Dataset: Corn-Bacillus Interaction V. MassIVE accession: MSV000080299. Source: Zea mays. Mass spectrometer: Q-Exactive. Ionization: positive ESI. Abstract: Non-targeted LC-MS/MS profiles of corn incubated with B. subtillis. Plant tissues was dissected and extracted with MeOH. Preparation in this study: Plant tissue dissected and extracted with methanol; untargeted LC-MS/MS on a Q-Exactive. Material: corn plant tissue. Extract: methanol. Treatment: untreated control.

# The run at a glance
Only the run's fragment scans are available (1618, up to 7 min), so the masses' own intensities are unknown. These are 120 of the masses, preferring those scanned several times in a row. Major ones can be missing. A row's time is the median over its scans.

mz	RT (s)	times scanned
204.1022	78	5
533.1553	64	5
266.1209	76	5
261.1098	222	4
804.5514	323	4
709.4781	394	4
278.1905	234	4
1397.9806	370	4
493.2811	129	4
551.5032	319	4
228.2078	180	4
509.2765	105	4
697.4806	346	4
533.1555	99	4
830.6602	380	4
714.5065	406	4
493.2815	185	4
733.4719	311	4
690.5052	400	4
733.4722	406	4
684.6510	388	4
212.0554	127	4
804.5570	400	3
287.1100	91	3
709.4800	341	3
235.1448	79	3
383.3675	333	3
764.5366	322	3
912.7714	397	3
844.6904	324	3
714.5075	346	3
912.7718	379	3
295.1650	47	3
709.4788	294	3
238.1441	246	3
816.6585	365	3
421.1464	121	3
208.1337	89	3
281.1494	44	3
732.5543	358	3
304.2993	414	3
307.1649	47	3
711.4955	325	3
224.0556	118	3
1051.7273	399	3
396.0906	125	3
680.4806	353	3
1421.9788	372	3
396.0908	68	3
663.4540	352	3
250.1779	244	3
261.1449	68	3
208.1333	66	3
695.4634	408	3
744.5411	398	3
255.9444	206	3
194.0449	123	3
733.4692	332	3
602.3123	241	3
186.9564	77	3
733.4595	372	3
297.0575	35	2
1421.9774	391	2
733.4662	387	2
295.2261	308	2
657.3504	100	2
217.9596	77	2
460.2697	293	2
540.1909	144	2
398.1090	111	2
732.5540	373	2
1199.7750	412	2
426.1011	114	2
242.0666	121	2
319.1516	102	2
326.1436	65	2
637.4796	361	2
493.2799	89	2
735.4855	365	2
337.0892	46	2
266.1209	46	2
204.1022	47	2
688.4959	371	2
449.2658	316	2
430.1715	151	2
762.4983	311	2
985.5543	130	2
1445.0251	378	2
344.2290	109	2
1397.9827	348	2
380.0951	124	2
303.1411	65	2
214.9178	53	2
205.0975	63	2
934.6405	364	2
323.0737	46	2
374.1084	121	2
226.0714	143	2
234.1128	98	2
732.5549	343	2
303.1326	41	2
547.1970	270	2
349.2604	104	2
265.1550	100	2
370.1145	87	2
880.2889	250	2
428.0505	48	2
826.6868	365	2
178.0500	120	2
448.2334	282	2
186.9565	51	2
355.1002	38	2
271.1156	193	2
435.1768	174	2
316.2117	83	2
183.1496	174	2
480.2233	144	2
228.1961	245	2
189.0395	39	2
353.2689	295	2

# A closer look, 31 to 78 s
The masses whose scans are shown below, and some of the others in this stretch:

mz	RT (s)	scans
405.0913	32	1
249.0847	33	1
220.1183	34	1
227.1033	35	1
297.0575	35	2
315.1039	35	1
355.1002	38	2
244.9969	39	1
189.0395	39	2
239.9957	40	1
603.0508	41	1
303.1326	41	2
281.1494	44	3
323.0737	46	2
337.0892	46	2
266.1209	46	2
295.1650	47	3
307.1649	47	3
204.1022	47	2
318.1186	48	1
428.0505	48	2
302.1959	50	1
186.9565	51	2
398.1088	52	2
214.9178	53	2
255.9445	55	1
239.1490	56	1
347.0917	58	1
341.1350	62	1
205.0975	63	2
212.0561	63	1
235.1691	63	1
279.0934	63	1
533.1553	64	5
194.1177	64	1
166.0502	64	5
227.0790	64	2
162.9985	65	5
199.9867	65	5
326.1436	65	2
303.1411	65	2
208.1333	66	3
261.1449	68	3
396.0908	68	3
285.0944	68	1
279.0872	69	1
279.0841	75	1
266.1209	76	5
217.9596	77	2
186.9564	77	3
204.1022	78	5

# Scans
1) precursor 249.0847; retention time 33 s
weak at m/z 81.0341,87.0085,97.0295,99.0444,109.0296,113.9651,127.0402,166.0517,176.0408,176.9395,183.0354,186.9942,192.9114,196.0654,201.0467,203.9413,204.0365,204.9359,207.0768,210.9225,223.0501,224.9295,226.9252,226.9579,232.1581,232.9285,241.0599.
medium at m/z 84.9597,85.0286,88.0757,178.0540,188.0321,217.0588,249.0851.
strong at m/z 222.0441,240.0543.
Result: Composition C10H14N2NaO4+; not identified further. Another ion of the same compound would help confirm this. Some main peaks are unassigned, so the spectrum may be mixed.

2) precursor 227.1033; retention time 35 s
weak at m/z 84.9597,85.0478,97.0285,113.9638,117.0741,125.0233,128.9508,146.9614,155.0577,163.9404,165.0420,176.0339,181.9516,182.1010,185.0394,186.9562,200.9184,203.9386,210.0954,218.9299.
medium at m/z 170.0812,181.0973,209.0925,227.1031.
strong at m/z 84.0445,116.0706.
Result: Tentative: PyroGlu-Pro (C10H14N2O4, [M+H]+), O=C1CCC(C(=O)N2CCCC2C(=O)O)N1, or a close isomer. Class: Organic acids and derivatives > Carboxylic acids and derivatives.
Annotated peaks: 227.1031 C10H15N2O4+ (precursor); 209.0925 C10H13N2O3+ (H2O lost); 181.0973 C9H13N2O2+ (CH2O2 lost); 116.0706 C5H10NO2+; 84.0445 C4H6NO+

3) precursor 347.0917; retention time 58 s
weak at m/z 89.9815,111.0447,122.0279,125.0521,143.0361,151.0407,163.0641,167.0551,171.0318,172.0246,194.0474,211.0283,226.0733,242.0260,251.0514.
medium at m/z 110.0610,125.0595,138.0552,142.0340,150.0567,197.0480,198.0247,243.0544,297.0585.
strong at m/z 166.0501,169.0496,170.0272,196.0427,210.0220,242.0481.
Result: Likely formula C13H18N2O7S ([M+H]+, ion C13H19N2O7S+). This scan alone may not settle the call.
Annotated peaks: 242.0481 C10H12NO4S+; 226.0733 C7H16NO5S+; 210.0220 C9H8NO3S+; 198.0247 C11H6N2S+•; 196.0427 C9H10NO2S+; 170.0272 C7H8NO2S+; 169.0496 C8H9O4+; 166.0501 C8H8NO3+; 142.0340 C2H8NO6+; 138.0552 C7H8NO2+; 125.0595 C7H9O2+; 122.0279 C3H8NO2S+; 111.0447 C6H7O2+; 110.0610 C6H8NO+

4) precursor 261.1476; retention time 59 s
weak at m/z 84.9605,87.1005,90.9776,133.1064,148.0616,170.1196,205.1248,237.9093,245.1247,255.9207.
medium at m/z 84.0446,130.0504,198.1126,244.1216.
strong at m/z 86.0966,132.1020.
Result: Likely formula C11H20N2O5 ([M+H]+, ion C11H21N2O5+).
Annotated peaks: 198.1126 C10H16NO3+ (CH5NO2 lost); 132.1020 C6H14NO2+; 130.0504 C5H8NO3+; 86.0966 C5H12N+; 84.0446 C4H6NO+
Ranked candidates for C11H20N2O5 [M+H]+: gamma-Glutamylleucine, CC(C)CC(NC(=O)CCC(N)C(=O)O)C(=O)O (0.15); gamma-Glu-Ile, CCC(C)C(NC(=O)CCC(N)C(=O)O)C(=O)O (0.08); none of these (0.77)

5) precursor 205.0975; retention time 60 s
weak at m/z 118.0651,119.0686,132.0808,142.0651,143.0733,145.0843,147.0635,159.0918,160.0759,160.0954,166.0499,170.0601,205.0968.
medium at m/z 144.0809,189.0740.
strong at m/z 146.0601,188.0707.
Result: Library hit: Tryptophan; C11H12N2O2; [M+H]+; NC(Cc1c[nH]c2ccccc12)C(=O)O. The isomer O=C(O)CNCc1c[nH]c2ccccc12 fits about as well. Belongs to Organoheterocyclic compounds / Indoles and derivatives.
Annotated peaks: 205.0968 C11H13N2O2+ (precursor); 188.0707 C11H10NO2+ (NH3 lost); 170.0601 C11H8NO+ (H2O + NH3 lost); 160.0759 C10H10NO+ (CH3NO lost); 159.0918 C10H11N2+ (CH2O2 lost); 146.0601 C9H8NO+ (C2H5NO lost); 144.0809 C10H10N+ (CH3NO2 lost); 142.0651 C10H8N+ (CH5NO2 lost); 132.0808 C9H10N+ (C2H3NO2 lost); 118.0651 C8H8N+ (C3H5NO2 lost)

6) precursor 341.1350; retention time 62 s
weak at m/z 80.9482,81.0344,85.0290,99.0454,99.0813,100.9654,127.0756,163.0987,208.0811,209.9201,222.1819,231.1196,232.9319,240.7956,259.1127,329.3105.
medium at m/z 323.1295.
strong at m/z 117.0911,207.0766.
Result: Ion formula probably C15H21N2O7+.
Annotated peaks: 207.0766 C10H11N2O3+; 127.0756 C7H11O2+; 117.0911 C6H13O2+; 99.0813 C6H11O+; 85.0290 C4H5O2+; 81.0344 C5H5O+

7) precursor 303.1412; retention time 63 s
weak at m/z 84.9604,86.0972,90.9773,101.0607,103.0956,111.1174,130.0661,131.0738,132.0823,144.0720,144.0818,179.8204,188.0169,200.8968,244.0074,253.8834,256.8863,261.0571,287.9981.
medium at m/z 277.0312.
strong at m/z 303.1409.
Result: Small ions: 111.1174 C8H15+, 86.0972 C5H12N+. Possible markers: 86.0972 (leucine or isoleucine immonium).

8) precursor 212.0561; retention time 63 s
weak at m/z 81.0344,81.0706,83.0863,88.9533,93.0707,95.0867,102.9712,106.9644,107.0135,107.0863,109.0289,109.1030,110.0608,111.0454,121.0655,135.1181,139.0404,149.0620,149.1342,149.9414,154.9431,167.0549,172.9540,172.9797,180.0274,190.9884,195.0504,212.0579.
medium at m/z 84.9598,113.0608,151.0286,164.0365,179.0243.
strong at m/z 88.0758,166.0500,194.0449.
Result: Likely formula C9H9NO5 ([M+H]+, ion C9H10NO5+). This scan alone may not settle the call.
Annotated peaks: 212.0579 C9H10NO5+ (precursor); 194.0449 C9H8NO4+ (H2O lost); 166.0500 C8H8NO3+ (CH2O2 lost); 121.0655 C8H9O+ (CHNO4 lost); 109.0289 C6H5O2+; 81.0706 C6H9+; 81.0344 C5H5O+
Ranked candidates for C9H9NO5 [M+H]+: DIMBOA, COc1ccc2c(c1)OC(O)C(=O)N2O (0.28); none of these (0.72)

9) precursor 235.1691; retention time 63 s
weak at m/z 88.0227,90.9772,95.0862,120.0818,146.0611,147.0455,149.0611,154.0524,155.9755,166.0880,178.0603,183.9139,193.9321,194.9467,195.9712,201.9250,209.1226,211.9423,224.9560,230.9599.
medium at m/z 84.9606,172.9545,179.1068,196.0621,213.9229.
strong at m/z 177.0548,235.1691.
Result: Neutral losses: C4H8 to 179.1068. Small ions: 95.0862 C7H11+.

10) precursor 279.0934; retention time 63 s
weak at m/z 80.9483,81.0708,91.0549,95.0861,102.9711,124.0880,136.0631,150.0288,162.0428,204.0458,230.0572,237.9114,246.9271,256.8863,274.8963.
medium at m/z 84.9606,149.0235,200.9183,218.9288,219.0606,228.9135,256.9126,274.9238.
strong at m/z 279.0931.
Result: Ion formula probably C18H16OP+. The call may need more than this one scan. Some main peaks are unassigned, so the spectrum may be mixed.

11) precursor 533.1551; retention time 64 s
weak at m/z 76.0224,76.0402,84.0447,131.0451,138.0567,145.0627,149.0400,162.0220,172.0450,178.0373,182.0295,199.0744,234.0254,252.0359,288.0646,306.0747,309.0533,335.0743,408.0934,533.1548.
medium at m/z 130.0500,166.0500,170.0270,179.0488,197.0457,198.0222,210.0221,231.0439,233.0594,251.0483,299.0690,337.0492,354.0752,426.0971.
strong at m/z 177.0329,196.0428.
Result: Likely formula C20H28N4O11S ([M+H]+, ion C20H29N4O11S+). Likely class: Carboxylic acids and derivatives.
Annotated peaks: 533.1548 C20H29N4O11S+ (precursor); 426.0971 C17H20N3O8S+; 408.0934 C18H18NO10+; 354.0752 C14H16N3O6S+; 337.0492 C14H13N2O6S+; 335.0743 C8H19N2O10S+; 309.0533 C13H13N2O5S+; 299.0690 C12H15N2O5S+; 252.0359 C7H10NO9+; 234.0254 C7H8NO8+; 210.0221 C9H8NO3S+; 198.0222 C8H8NO3S+; 196.0428 C9H10NO2S+; 182.0295 C4H8NO7+; 172.0450 C3H10NO7+; 170.0270 C7H8NO2S+; 166.0500 C8H8NO3+; 162.0220 C5H8NO3S+; 131.0451 C4H7N2O3+; 130.0500 C5H8NO3+; 84.0447 C4H6NO+; 76.0402 C2H6NO2+; 76.0224 C2H6NS+

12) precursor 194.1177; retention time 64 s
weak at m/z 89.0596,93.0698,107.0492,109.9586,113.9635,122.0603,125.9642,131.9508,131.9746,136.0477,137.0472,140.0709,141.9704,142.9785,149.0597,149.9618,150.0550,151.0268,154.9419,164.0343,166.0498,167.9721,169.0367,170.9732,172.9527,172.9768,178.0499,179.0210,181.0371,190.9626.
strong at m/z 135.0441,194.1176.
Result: Likely formula C11H15NO2 ([M+H]+, ion C11H16NO2+).
Annotated peaks: 194.1176 C11H16NO2+ (precursor); 150.0550 C8H8NO2+ (C3H8 lost); 135.0441 C8H7O2+ (C3H9N lost); 107.0492 C7H7O+ (C4H9NO lost)

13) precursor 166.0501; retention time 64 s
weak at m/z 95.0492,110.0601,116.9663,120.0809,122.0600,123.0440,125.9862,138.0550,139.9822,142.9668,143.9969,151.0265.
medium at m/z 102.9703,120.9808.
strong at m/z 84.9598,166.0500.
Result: Probably not a sample metabolite as such: calcium adduct ion, CaC2H12N3O3+.

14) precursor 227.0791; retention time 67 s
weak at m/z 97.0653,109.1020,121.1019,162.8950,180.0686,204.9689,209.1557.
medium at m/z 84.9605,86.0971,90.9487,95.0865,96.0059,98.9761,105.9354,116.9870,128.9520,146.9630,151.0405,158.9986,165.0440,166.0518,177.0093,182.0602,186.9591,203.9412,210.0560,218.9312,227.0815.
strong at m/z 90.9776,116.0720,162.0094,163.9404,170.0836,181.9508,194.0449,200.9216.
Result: Elutes with scan 5, and the two masses fit one molecule, C11H12N2O2, as [M+H]+ there and [M+Na]+ here. That would make the ion C11H12N2NaO2+.

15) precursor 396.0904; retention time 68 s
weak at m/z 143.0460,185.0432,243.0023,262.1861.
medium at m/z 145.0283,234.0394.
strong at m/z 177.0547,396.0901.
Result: Ion formula probably C15H19NNaO10+. This scan alone may not settle the call.
Annotated peaks: 396.0901 C15H19NNaO10+ (precursor); 234.0394 C11H8NO5+; 177.0547 C10H9O3+; 145.0283 C9H5O2+
Ranked candidates for C15H19NO10 [M+Na]+: DIMBOA + O-Hex, COc1ccc2c(c1)OC(OC1OC(CO)C(O)C(O)C1O)C(=O)N2O (0.20); none of these (0.80)

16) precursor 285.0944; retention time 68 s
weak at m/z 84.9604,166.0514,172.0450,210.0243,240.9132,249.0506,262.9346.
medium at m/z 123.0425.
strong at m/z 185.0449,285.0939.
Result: Likely formula C11H18O7 ([M+Na]+, ion C11H18NaO7+). This scan alone may not settle the call.
Annotated peaks: 285.0939 C11H18NaO7+ (precursor); 185.0449 C8H9O5+; 123.0425 C5H8NaO2+

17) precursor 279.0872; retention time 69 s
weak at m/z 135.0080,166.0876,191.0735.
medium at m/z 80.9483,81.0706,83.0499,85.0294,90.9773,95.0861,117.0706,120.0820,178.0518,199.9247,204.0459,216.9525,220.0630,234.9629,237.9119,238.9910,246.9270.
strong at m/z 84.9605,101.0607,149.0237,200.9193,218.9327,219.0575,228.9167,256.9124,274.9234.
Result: Small ions: 117.0706 C9H9+, 95.0861 C7H11+, 83.0499 C5H7O+, 81.0706 C6H9+.

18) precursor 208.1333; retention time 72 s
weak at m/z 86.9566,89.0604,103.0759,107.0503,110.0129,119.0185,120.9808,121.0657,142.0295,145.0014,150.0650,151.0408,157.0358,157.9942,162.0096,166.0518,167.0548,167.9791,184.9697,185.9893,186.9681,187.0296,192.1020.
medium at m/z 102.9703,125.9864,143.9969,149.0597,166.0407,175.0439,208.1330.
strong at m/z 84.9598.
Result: Ion formula probably C12H18NO2+. Some main peaks are unassigned, so the spectrum may be mixed.

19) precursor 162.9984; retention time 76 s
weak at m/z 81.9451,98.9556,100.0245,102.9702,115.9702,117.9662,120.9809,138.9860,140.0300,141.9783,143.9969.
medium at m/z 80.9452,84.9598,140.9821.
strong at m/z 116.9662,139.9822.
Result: Likely inorganic or metal-containing ion.

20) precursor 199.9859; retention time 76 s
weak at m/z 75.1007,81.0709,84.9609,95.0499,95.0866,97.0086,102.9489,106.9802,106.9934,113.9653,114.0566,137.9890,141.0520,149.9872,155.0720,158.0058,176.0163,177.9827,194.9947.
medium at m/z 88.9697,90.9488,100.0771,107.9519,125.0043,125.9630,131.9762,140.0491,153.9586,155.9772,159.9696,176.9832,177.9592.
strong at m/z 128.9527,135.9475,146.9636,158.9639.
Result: Likely inorganic or metal-containing ion.

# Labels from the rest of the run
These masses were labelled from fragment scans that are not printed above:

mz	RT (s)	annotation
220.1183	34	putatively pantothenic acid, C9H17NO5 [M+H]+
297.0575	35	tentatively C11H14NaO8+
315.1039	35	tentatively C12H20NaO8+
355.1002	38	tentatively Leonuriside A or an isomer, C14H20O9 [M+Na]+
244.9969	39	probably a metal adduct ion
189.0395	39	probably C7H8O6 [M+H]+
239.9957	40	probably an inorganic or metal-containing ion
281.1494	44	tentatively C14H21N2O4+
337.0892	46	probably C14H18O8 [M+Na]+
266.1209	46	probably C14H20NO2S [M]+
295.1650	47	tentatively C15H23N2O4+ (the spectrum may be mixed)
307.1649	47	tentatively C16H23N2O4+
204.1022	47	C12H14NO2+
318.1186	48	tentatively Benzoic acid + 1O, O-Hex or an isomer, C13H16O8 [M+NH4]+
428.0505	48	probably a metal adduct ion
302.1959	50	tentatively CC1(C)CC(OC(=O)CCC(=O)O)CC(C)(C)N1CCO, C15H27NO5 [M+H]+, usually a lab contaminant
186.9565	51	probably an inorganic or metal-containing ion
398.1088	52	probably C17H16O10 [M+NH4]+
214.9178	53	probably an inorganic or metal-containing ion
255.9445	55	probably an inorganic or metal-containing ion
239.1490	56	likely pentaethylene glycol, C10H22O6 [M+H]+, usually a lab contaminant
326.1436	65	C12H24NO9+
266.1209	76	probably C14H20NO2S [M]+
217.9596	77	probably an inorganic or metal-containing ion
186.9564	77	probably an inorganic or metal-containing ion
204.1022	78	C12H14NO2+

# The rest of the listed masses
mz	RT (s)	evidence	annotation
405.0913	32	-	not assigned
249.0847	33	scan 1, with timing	probably [M+Na]+ of the molecule that gives 227.1033 (tentatively PyroGlu-Pro or an isomer)
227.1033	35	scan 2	tentatively PyroGlu-Pro or an isomer, C10H14N2O4 [M+H]+
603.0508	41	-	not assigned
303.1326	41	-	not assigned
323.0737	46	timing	probably [M+Na]+ of the molecule that gives 318.1186 (tentatively Benzoic acid + 1O, O-Hex or an isomer)
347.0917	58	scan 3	probably C13H18N2O7S [M+H]+
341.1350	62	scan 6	tentatively C15H21N2O7+
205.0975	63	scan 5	putatively Tryptophan or an isomer, C11H12N2O2 [M+H]+
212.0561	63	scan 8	probably C9H9NO5 [M+H]+
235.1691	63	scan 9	not assigned
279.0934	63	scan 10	tentatively C18H16OP+ (the spectrum may be mixed)
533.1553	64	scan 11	probably C20H28N4O11S [M+H]+
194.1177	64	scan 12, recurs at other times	probably C11H15NO2 [M+H]+ (perhaps background, or a peak's tail)
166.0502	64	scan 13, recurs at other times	probably a calcium adduct ion (perhaps background, or a peak's tail)
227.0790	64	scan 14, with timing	probably [M+Na]+ of the molecule that gives 205.0975 (putatively Tryptophan or an isomer)
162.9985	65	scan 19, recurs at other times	probably an inorganic or metal-containing ion (perhaps background, or a peak's tail)
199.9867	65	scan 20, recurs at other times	probably an inorganic or metal-containing ion (perhaps background, or a peak's tail)
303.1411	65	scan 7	not assigned
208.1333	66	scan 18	tentatively C12H18NO2+ (the spectrum may be mixed)
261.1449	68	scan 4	probably C11H20N2O5 [M+H]+
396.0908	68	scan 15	tentatively C15H19NNaO10+
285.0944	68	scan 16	probably C11H18O7 [M+Na]+
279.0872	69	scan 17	not assigned
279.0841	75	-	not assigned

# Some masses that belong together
- At 35 s, 2 masses probably come from one molecule, tentatively PyroGlu-Pro or an isomer (C10H14N2O4): 227.1033 [M+H]+ and 249.0847 [M+Na]+.
- At 48 s, 2 masses probably come from one molecule, tentatively Benzoic acid + 1O, O-Hex or an isomer (C13H16O8): 318.1186 [M+NH4]+ and 323.0737 [M+Na]+.
- At 63 s, 2 masses probably come from one molecule, putatively Tryptophan or an isomer (C11H12N2O2): 205.0975 [M+H]+ and 227.0790 [M+Na]+.